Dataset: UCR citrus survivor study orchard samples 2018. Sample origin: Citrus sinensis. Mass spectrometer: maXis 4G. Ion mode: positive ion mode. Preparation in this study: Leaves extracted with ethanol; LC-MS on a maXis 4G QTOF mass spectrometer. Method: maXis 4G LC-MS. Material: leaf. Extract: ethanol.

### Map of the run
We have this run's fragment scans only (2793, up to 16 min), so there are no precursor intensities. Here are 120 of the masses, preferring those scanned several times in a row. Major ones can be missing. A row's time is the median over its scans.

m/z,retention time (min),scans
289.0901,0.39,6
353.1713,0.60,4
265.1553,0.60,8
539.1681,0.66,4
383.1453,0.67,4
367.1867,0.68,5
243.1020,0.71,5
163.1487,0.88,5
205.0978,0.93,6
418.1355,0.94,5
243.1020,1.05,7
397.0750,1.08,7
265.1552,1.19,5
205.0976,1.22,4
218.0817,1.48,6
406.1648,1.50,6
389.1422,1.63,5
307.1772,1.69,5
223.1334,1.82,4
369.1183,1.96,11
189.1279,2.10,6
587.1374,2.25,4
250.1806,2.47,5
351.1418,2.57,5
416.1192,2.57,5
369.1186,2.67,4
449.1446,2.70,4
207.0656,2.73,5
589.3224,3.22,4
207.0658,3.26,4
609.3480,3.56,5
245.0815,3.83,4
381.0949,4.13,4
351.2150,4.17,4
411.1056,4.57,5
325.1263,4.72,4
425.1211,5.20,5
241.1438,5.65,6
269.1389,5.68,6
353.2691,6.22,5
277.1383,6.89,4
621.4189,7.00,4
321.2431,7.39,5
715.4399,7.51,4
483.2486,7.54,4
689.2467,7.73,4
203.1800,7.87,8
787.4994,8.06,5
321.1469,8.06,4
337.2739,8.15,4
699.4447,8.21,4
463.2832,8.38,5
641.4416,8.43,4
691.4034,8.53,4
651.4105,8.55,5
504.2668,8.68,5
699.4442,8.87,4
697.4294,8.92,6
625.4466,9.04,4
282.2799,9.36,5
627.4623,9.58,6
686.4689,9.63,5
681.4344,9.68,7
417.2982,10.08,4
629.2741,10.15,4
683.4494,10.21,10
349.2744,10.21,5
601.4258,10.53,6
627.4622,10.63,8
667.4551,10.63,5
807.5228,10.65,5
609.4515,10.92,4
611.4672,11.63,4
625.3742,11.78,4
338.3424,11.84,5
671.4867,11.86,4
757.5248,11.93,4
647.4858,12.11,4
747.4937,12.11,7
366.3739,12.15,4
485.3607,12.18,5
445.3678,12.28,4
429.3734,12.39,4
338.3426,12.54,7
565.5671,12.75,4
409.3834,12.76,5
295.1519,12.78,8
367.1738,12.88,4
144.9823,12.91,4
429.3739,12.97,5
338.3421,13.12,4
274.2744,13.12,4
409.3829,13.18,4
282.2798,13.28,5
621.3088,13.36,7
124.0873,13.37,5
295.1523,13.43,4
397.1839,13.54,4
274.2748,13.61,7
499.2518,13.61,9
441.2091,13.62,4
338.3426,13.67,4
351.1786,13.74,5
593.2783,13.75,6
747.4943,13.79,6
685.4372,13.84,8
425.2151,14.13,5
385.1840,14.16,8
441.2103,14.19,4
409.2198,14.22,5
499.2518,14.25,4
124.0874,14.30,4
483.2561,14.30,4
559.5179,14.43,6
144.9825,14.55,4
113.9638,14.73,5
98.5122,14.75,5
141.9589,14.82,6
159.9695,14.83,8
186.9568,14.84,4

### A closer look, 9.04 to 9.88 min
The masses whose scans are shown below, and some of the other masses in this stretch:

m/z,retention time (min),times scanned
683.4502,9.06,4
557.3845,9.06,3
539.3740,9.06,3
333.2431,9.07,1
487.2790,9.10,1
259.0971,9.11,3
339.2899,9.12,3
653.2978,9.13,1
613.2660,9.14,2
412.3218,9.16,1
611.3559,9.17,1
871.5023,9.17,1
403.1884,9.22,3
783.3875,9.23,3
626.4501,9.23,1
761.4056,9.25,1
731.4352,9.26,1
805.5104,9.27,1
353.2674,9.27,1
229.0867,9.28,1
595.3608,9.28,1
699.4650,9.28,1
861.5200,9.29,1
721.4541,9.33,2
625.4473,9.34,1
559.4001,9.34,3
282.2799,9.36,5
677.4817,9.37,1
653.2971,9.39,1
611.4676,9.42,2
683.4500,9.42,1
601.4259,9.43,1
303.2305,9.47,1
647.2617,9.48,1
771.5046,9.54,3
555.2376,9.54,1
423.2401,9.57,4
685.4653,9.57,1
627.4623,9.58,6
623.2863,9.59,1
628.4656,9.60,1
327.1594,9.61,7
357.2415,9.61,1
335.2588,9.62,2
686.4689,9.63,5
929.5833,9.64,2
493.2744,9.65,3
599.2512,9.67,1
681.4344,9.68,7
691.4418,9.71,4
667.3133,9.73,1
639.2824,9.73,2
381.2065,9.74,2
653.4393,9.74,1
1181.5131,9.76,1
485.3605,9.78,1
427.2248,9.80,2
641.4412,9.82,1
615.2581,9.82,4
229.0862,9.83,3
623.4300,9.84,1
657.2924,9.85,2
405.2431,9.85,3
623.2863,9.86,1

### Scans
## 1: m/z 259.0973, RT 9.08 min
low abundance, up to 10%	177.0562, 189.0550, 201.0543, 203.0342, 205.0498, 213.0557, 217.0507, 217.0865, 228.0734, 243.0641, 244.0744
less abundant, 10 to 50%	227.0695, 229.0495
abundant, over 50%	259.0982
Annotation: Tentative: Xanthoxyletin (C15H14O4, [M+H]+), COc1c2c(cc3oc(=O)ccc13)OC(C)(C)C=C2, or a close isomer.
Fragment ions:
  201.0543 C12H9O3+ (loss of C3H6O)
  203.0342 C11H7O4+ (loss of C4H8)
  213.0557 C13H9O3+ (loss of C2H6O)
  227.0695 C14H11O3+ (loss of CH4O)
  229.0495 C13H9O4+ (loss of C2H6)
  259.0982 precursor

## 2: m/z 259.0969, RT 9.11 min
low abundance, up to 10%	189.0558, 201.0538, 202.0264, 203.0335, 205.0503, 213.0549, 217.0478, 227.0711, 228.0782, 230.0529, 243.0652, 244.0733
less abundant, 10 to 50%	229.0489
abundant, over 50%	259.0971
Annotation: Ion formula C15H15O4+; adduct and structure open. Estimated probability 1.00. Class: Coumarins and derivatives.
Fragment ions:
  201.0538 C12H9O3+ (loss of C3H6O)
  202.0264 C11H6O4+•
  203.0335 C11H7O4+ (loss of C4H8)
  205.0503 C11H9O4+ (loss of C4H6)
  213.0549 C13H9O3+ (loss of C2H6O)
  227.0711 C14H11O3+ (loss of CH4O)
  229.0489 C13H9O4+ (loss of C2H6)
  243.0652 C14H11O4+ (loss of CH4)
  244.0733 C14H12O4+•
  259.0971 precursor

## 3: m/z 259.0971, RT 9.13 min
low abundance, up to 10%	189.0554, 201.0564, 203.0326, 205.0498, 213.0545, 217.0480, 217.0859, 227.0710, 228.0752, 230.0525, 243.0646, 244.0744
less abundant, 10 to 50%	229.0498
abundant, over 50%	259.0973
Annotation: Ion C15H15O4+, likely [M+H]+ of C15H14O4; structure open. Estimated probability 0.91. Class: Coumarins and derivatives.
Candidates for C15H14O4 [M+H]+, with the chance of each:
  Xanthoxyletin, COc1c2c(cc3oc(=O)ccc13)OC(C)(C)C=C2, p=24%
  5-Methoxyseselin, COc1cc2c(c3oc(=O)ccc13)C=CC(C)(C)O2, p=7%
  something else, p=69%
Fragment ions:
  189.0554 C11H9O3+ (loss of C4H6O)
  205.0498 C11H9O4+ (loss of C4H6)
  213.0545 C13H9O3+ (loss of C2H6O)
  217.0859 C13H13O3+ (loss of C2H2O)
  227.0710 C14H11O3+ (loss of CH4O)
  229.0498 C13H9O4+ (loss of C2H6)
  243.0646 C14H11O4+ (loss of CH4)
  259.0973 precursor

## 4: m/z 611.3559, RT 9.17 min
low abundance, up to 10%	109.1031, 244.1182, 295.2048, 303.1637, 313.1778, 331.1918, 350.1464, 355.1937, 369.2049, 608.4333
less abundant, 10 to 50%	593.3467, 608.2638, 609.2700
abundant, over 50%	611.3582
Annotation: Losses from the precursor: H2O to 593.3467.

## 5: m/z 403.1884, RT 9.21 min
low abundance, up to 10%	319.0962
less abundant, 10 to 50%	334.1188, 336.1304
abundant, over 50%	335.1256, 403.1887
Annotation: Ion C24H28NaO4+, likely [M+Na]+ of C24H28O4; structure open. Estimated probability 0.98.
Candidates for C24H28O4 [M+Na]+, with the chance of each:
  Ponfolin, C=CC(C)(C)Oc1c2c(c(C(C)(C)C=C)c3oc(=O)ccc13)OC(C)(C)C=C2, p=26%
  Clausarin, C=CC(C)(C)c1cc2c(O)c3c(c(C(C)(C)C=C)c2oc1=O)OC(C)(C)C=C3, p=4%
  something else, p=70%
Fragment ions:
  334.1188 C19H19NaO4+•
  335.1256 C19H20NaO4+ (loss of C5H8)
  403.1887 precursor

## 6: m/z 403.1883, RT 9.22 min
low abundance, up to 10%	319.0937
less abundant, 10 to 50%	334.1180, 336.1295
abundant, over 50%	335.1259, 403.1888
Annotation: Ion C24H28NaO4+, likely [M+Na]+ of C24H28O4; structure open. Estimated probability 0.98.
Candidates for C24H28O4 [M+Na]+, with the chance of each:
  Ponfolin, C=CC(C)(C)Oc1c2c(c(C(C)(C)C=C)c3oc(=O)ccc13)OC(C)(C)C=C2, p=26%
  Clausarin, C=CC(C)(C)c1cc2c(O)c3c(c(C(C)(C)C=C)c2oc1=O)OC(C)(C)C=C3, p=4%
  something else, p=70%
Fragment ions:
  319.0937 C18H16NaO4+ (loss of C6H12)
  334.1180 C19H19NaO4+•
  335.1259 C19H20NaO4+ (loss of C5H8)

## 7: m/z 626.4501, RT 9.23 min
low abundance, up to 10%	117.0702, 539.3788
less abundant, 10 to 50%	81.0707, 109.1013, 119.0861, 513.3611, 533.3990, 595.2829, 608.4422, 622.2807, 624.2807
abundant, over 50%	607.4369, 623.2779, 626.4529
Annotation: Small ions: 119.0861 C9H11+, 117.0702 C9H9+, 109.1013 C8H13+.

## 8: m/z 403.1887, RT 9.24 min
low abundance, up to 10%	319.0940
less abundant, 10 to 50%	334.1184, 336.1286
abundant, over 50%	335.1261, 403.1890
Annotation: Ion C24H28NaO4+, likely [M+Na]+ of C24H28O4; structure open. Estimated probability 0.98.
Candidates for C24H28O4 [M+Na]+, with the chance of each:
  Ponfolin, C=CC(C)(C)Oc1c2c(c(C(C)(C)C=C)c3oc(=O)ccc13)OC(C)(C)C=C2, p=26%
  Clausarin, C=CC(C)(C)c1cc2c(O)c3c(c(C(C)(C)C=C)c2oc1=O)OC(C)(C)C=C3, p=4%
  something else, p=70%
Fragment ions:
  319.0940 C18H16NaO4+ (loss of C6H12)
  334.1184 C19H19NaO4+•
  335.1261 C19H20NaO4+ (loss of C5H8)
  403.1890 precursor

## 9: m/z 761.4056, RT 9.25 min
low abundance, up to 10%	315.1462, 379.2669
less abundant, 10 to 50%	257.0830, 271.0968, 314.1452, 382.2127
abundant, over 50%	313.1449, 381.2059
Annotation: Comes out with scan 5, and the two masses fit one molecule, C24H28O4, as [M+Na]+ there and [2M+H]+ here. That would make the ion C48H57O8+.
Fragment ions:
  271.0968 C16H15O4+
  313.1449 C19H21O4+
  381.2059 C24H29O4+
  382.2127 C24H30O4+•

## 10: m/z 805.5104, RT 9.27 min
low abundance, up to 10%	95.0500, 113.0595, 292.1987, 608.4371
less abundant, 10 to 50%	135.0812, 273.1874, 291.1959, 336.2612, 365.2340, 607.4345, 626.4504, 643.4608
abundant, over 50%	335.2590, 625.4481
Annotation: Losses from the precursor: C6H12O6 to 625.4481. Small ions: 135.0812 C9H11O+.

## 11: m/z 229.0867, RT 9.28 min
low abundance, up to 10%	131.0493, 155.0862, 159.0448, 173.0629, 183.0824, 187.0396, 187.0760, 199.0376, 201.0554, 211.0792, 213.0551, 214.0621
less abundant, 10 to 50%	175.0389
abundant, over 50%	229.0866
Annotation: Ion formula C14H13O3+; adduct and structure open. Estimated probability 1.00.
Fragment ions:
  131.0493 C9H7O+ (loss of C5H6O2)
  155.0862 C12H11+ (loss of C2H2O3)
  159.0448 C10H7O2+ (loss of C4H6O)
  175.0389 C10H7O3+ (loss of C4H6)
  187.0396 C11H7O3+ (loss of C3H6)
  187.0760 C12H11O2+ (loss of C2H2O)
  201.0554 C12H9O3+ (loss of C2H4)
  213.0551 C13H9O3+ (loss of CH4)
  214.0621 C13H10O3+•
  229.0866 precursor

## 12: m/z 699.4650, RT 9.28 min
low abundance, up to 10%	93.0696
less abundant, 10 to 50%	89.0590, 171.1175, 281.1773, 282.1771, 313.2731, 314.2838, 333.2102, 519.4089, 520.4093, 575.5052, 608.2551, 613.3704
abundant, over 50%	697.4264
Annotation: Small ions: 171.1175 C13H15+, 93.0696 C7H9+.

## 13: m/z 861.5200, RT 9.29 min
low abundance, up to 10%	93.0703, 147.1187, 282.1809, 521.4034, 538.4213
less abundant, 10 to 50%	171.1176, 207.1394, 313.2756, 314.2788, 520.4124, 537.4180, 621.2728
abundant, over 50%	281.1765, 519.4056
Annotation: Small ions: 171.1176 C13H15+, 93.0703 C7H9+.

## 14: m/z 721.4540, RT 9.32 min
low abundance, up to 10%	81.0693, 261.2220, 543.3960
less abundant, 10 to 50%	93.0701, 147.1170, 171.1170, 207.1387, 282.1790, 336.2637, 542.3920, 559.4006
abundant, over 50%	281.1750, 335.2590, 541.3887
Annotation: Losses from the precursor: C6H10O5 to 559.4006, C6H12O6 to 541.3887. Small ions: 171.1170 C13H15+, 147.1170 C11H15+, 93.0701 C7H9+, 81.0693 C6H9+.

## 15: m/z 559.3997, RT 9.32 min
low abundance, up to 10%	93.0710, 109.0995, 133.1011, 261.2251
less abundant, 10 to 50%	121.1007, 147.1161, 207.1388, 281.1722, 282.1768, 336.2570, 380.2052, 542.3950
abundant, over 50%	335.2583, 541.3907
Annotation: Ion formula C34H55O6+; adduct and structure open. A better scan would help confirm this. Estimated probability 0.95.
Fragment ions:
  121.1007 C9H13+
  133.1011 C10H13+
  147.1161 C11H15+
  207.1388 C13H19O2+
  335.2583 C21H35O3+
  541.3907 C34H53O5+ (loss of H2O)

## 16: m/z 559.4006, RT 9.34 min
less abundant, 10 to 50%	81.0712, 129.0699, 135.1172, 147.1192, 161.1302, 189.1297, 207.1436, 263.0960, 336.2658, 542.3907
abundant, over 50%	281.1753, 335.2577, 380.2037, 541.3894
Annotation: Ion formula C34H55O6+; adduct and structure open. Estimated probability 0.97.
Fragment ions:
  129.0699 C10H9+
  135.1172 C10H15+
  281.1753 C16H25O4+
  335.2577 C21H35O3+
  336.2658 C21H36O3+•
  541.3894 C34H53O5+ (loss of H2O)

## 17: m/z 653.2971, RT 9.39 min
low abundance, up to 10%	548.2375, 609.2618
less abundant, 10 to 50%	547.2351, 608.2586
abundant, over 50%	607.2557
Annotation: Ion C37H41N4O7+, likely [M+H]+ of C37H40N4O7; structure open. Estimated probability 0.98. Class: Tetrapyrroles and derivatives.
Fragment ions:
  547.2351 C33H31N4O4+
  607.2557 C35H35N4O6+ (loss of C2H6O)

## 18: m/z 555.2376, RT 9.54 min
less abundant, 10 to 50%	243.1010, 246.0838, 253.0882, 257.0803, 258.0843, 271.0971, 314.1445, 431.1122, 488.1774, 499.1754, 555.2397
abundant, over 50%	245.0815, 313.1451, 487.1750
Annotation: Ion C34H35O7+, likely [M+H]+ of C34H34O7; structure open. Estimated probability 0.91.
Fragment ions:
  243.1010 C15H15O3+
  245.0815 C14H13O4+
  257.0803 C15H13O4+
  271.0971 C16H15O4+
  313.1451 C19H21O4+
  431.1122 C25H19O7+
  487.1750 C29H27O7+ (loss of C5H8)
  499.1754 C30H27O7+ (loss of C4H8)
  555.2397 precursor

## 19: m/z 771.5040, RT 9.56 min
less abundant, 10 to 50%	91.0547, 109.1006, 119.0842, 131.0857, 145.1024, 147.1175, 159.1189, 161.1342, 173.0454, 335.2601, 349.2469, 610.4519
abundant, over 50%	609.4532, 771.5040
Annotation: Small ions: 147.1175 C11H15+, 131.0857 C10H11+, 109.1006 C8H13+, 91.0547 C7H7+. Commonly read as 91.0547 (benzyl or tropylium), though other structures fit.

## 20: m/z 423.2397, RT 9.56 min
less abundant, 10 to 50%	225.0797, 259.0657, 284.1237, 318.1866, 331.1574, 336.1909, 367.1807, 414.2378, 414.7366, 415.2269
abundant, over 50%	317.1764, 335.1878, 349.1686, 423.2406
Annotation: Unknown.

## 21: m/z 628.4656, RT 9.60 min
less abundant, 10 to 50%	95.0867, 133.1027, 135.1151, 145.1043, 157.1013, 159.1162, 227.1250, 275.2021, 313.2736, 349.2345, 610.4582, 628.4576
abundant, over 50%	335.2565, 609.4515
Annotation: Ion formula probably C39H63O6+. The selected precursor is its M+1 isotope peak.

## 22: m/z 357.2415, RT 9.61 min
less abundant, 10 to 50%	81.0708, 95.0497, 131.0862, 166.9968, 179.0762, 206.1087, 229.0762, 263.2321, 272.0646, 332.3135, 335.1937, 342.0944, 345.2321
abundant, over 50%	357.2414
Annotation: Ion formula C21H34NaO3+; adduct and structure open. Another ion of the same compound would help confirm this.

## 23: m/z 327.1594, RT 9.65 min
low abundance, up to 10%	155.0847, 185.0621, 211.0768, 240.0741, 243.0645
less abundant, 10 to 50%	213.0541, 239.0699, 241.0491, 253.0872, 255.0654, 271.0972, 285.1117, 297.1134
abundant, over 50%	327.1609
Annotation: Ion C20H23O4+, likely [M+H]+ of C20H22O4; structure open. Estimated probability 0.95.
Candidates for C20H22O4 [M+H]+, with the chance of each:
  Dentatin, C=CC(C)(C)c1c2c(c(OC)c3ccc(=O)oc13)C=CC(C)(C)O2, p=29%
  C=CC(C)(C)c1c(OC)c2c(c3ccc(=O)oc13)OC(C)(C)C=C2, p=17%
  something else, p=54%
Fragment ions:
  155.0847 C12H11+
  213.0541 C13H9O3+
  239.0699 C15H11O3+ (loss of C5H12O)
  241.0491 C14H9O4+ (loss of C6H14)
  243.0645 C14H11O4+ (loss of C6H12)
  255.0654 C15H11O4+ (loss of C5H12)
  271.0972 C16H15O4+ (loss of C4H8)
  285.1117 C17H17O4+ (loss of C3H6)
  297.1134 C18H17O4+ (loss of C2H6)
  327.1609 precursor

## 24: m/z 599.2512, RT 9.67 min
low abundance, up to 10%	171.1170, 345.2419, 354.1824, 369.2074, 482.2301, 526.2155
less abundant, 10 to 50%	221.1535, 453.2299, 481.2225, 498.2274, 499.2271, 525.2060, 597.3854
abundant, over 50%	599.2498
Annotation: Small ions: 171.1170 C13H15+.

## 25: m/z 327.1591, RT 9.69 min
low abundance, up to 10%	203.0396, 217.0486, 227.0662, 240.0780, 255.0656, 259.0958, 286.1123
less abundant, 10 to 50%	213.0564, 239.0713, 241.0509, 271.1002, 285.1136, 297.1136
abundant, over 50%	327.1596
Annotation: Ion C20H23O4+, likely [M+H]+ of C20H22O4; structure open. Estimated probability 0.95.
Candidates for C20H22O4 [M+H]+, with the chance of each:
  Dentatin, C=CC(C)(C)c1c2c(c(OC)c3ccc(=O)oc13)C=CC(C)(C)O2, p=29%
  C=CC(C)(C)c1c(OC)c2c(c3ccc(=O)oc13)OC(C)(C)C=C2, p=17%
  something else, p=54%
Fragment ions:
  239.0713 C15H11O3+ (loss of C5H12O)
  240.0780 C15H12O3+•
  255.0656 C15H11O4+ (loss of C5H12)
  259.0958 C15H15O4+ (loss of C5H8)
  285.1136 C17H17O4+ (loss of C3H6)
  297.1136 C18H17O4+ (loss of C2H6)
  327.1596 precursor

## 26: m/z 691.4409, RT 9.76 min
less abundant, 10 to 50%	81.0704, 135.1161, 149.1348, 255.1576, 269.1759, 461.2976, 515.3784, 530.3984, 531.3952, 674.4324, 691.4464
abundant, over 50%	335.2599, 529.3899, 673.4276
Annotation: Ion formula probably C39H63O10+. A better scan would help confirm this.

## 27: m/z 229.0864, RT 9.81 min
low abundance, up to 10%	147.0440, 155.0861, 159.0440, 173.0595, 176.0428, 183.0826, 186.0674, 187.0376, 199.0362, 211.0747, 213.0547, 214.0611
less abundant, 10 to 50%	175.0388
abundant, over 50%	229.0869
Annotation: Ion C14H13O3+, likely [M+H]+ of C14H12O3; structure open. Estimated probability 0.95.
Candidates for C14H12O3 [M+H]+, with the chance of each:
  Seselin, CC1(C)C=Cc2c(ccc3ccc(=O)oc23)O1, p=19%
  Xanthyletin, CC1(C)C=Cc2cc3ccc(=O)oc3cc2O1, p=11%
  something else, p=70%
Fragment ions:
  147.0440 C9H7O2+ (loss of C5H6O)
  155.0861 C12H11+ (loss of C2H2O3)
  159.0440 C10H7O2+ (loss of C4H6O)
  173.0595 C11H9O2+ (loss of C3H4O)
  175.0388 C10H7O3+ (loss of C4H6)
  186.0674 C12H10O2+•
  211.0747 C14H11O2+ (loss of H2O)
  213.0547 C13H9O3+ (loss of CH4)
  229.0869 precursor

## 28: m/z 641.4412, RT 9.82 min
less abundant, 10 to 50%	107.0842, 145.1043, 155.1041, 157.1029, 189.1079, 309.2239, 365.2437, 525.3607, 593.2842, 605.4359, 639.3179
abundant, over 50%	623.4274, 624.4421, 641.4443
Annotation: Ion formula probably C39H61O7+. A better scan would help confirm this.

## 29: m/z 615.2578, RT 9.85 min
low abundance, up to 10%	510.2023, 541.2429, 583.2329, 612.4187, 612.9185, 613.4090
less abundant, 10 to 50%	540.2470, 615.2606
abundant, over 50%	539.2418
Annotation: Ion formula probably C34H40NaO9+. Estimated probability 0.66.
Candidates for C34H40O9 [M+Na]+, with the chance of each:
  COc1cc(CC2CC#CC3CCCC34CCC(C4)Oc3cc(cc(O)c3O)C3CC(OC(=O)CO)CC2O3)ccc1O (in silico), p=17%
  something else, p=83%
Fragment ions:
  583.2329 C33H36NaO8+ (loss of CH4O)
  615.2606 precursor

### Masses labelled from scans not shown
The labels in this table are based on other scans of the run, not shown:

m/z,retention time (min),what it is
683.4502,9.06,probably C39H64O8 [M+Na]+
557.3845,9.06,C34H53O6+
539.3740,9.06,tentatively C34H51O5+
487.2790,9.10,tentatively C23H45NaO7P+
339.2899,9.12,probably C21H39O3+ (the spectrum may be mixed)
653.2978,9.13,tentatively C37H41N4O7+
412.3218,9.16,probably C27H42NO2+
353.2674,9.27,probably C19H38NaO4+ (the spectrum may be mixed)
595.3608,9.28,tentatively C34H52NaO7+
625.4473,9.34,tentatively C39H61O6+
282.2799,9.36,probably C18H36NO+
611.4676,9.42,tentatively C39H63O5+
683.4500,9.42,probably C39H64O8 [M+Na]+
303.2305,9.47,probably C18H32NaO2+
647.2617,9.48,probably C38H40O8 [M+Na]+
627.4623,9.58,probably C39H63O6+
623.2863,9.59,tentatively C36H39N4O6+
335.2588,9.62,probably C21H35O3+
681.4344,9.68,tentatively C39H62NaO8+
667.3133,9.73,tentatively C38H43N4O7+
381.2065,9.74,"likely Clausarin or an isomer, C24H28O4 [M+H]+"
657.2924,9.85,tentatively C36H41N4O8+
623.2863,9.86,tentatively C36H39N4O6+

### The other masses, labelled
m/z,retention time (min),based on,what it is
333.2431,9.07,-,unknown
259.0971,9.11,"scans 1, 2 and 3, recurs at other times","tentatively Xanthoxyletin or an isomer, C15H14O4 [M+H]+ (perhaps background, or a peak's tail)"
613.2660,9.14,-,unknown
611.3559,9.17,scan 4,unknown
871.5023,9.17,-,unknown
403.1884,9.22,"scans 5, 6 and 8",probably C24H28O4 [M+Na]+
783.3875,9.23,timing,probably [2M+Na]+ of the molecule that gives 403.1884 (C24H28O4)
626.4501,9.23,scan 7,unknown
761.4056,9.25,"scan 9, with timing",probably [2M+H]+ of the molecule that gives 403.1884 (C24H28O4)
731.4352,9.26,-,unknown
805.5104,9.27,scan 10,unknown
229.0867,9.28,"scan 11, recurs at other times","C14H13O3+ (perhaps background, or a peak's tail)"
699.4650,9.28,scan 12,unknown
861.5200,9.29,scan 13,unknown
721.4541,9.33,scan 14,unknown
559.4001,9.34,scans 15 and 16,probably C34H55O6+
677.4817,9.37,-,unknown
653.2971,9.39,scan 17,probably C37H40N4O7 [M+H]+
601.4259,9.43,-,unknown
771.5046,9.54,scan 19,unknown
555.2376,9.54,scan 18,probably C34H34O7 [M+H]+
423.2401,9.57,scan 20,unknown
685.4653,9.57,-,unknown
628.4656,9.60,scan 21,perhaps an isotope peak of C39H63O6+
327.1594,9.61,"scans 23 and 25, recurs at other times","probably C20H22O4 [M+H]+ (perhaps background, or a peak's tail)"
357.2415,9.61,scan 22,probably C21H34NaO3+
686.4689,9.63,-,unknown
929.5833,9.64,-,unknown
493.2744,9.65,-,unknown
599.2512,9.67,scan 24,unknown
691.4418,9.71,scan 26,tentatively C39H63O10+
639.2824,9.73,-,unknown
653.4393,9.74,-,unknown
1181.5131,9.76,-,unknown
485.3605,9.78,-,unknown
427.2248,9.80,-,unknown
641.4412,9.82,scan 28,tentatively C39H61O7+
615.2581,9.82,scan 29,tentatively C34H40NaO9+
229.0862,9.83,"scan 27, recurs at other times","probably C14H12O3 [M+H]+ (perhaps background, or a peak's tail)"
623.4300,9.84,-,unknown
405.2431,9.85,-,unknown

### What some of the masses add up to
- At 9.22 min, 3 masses probably come from one molecule, C24H28O4: 403.1884 [M+Na]+, 761.4056 [2M+H]+ and 783.3875 [2M+Na]+.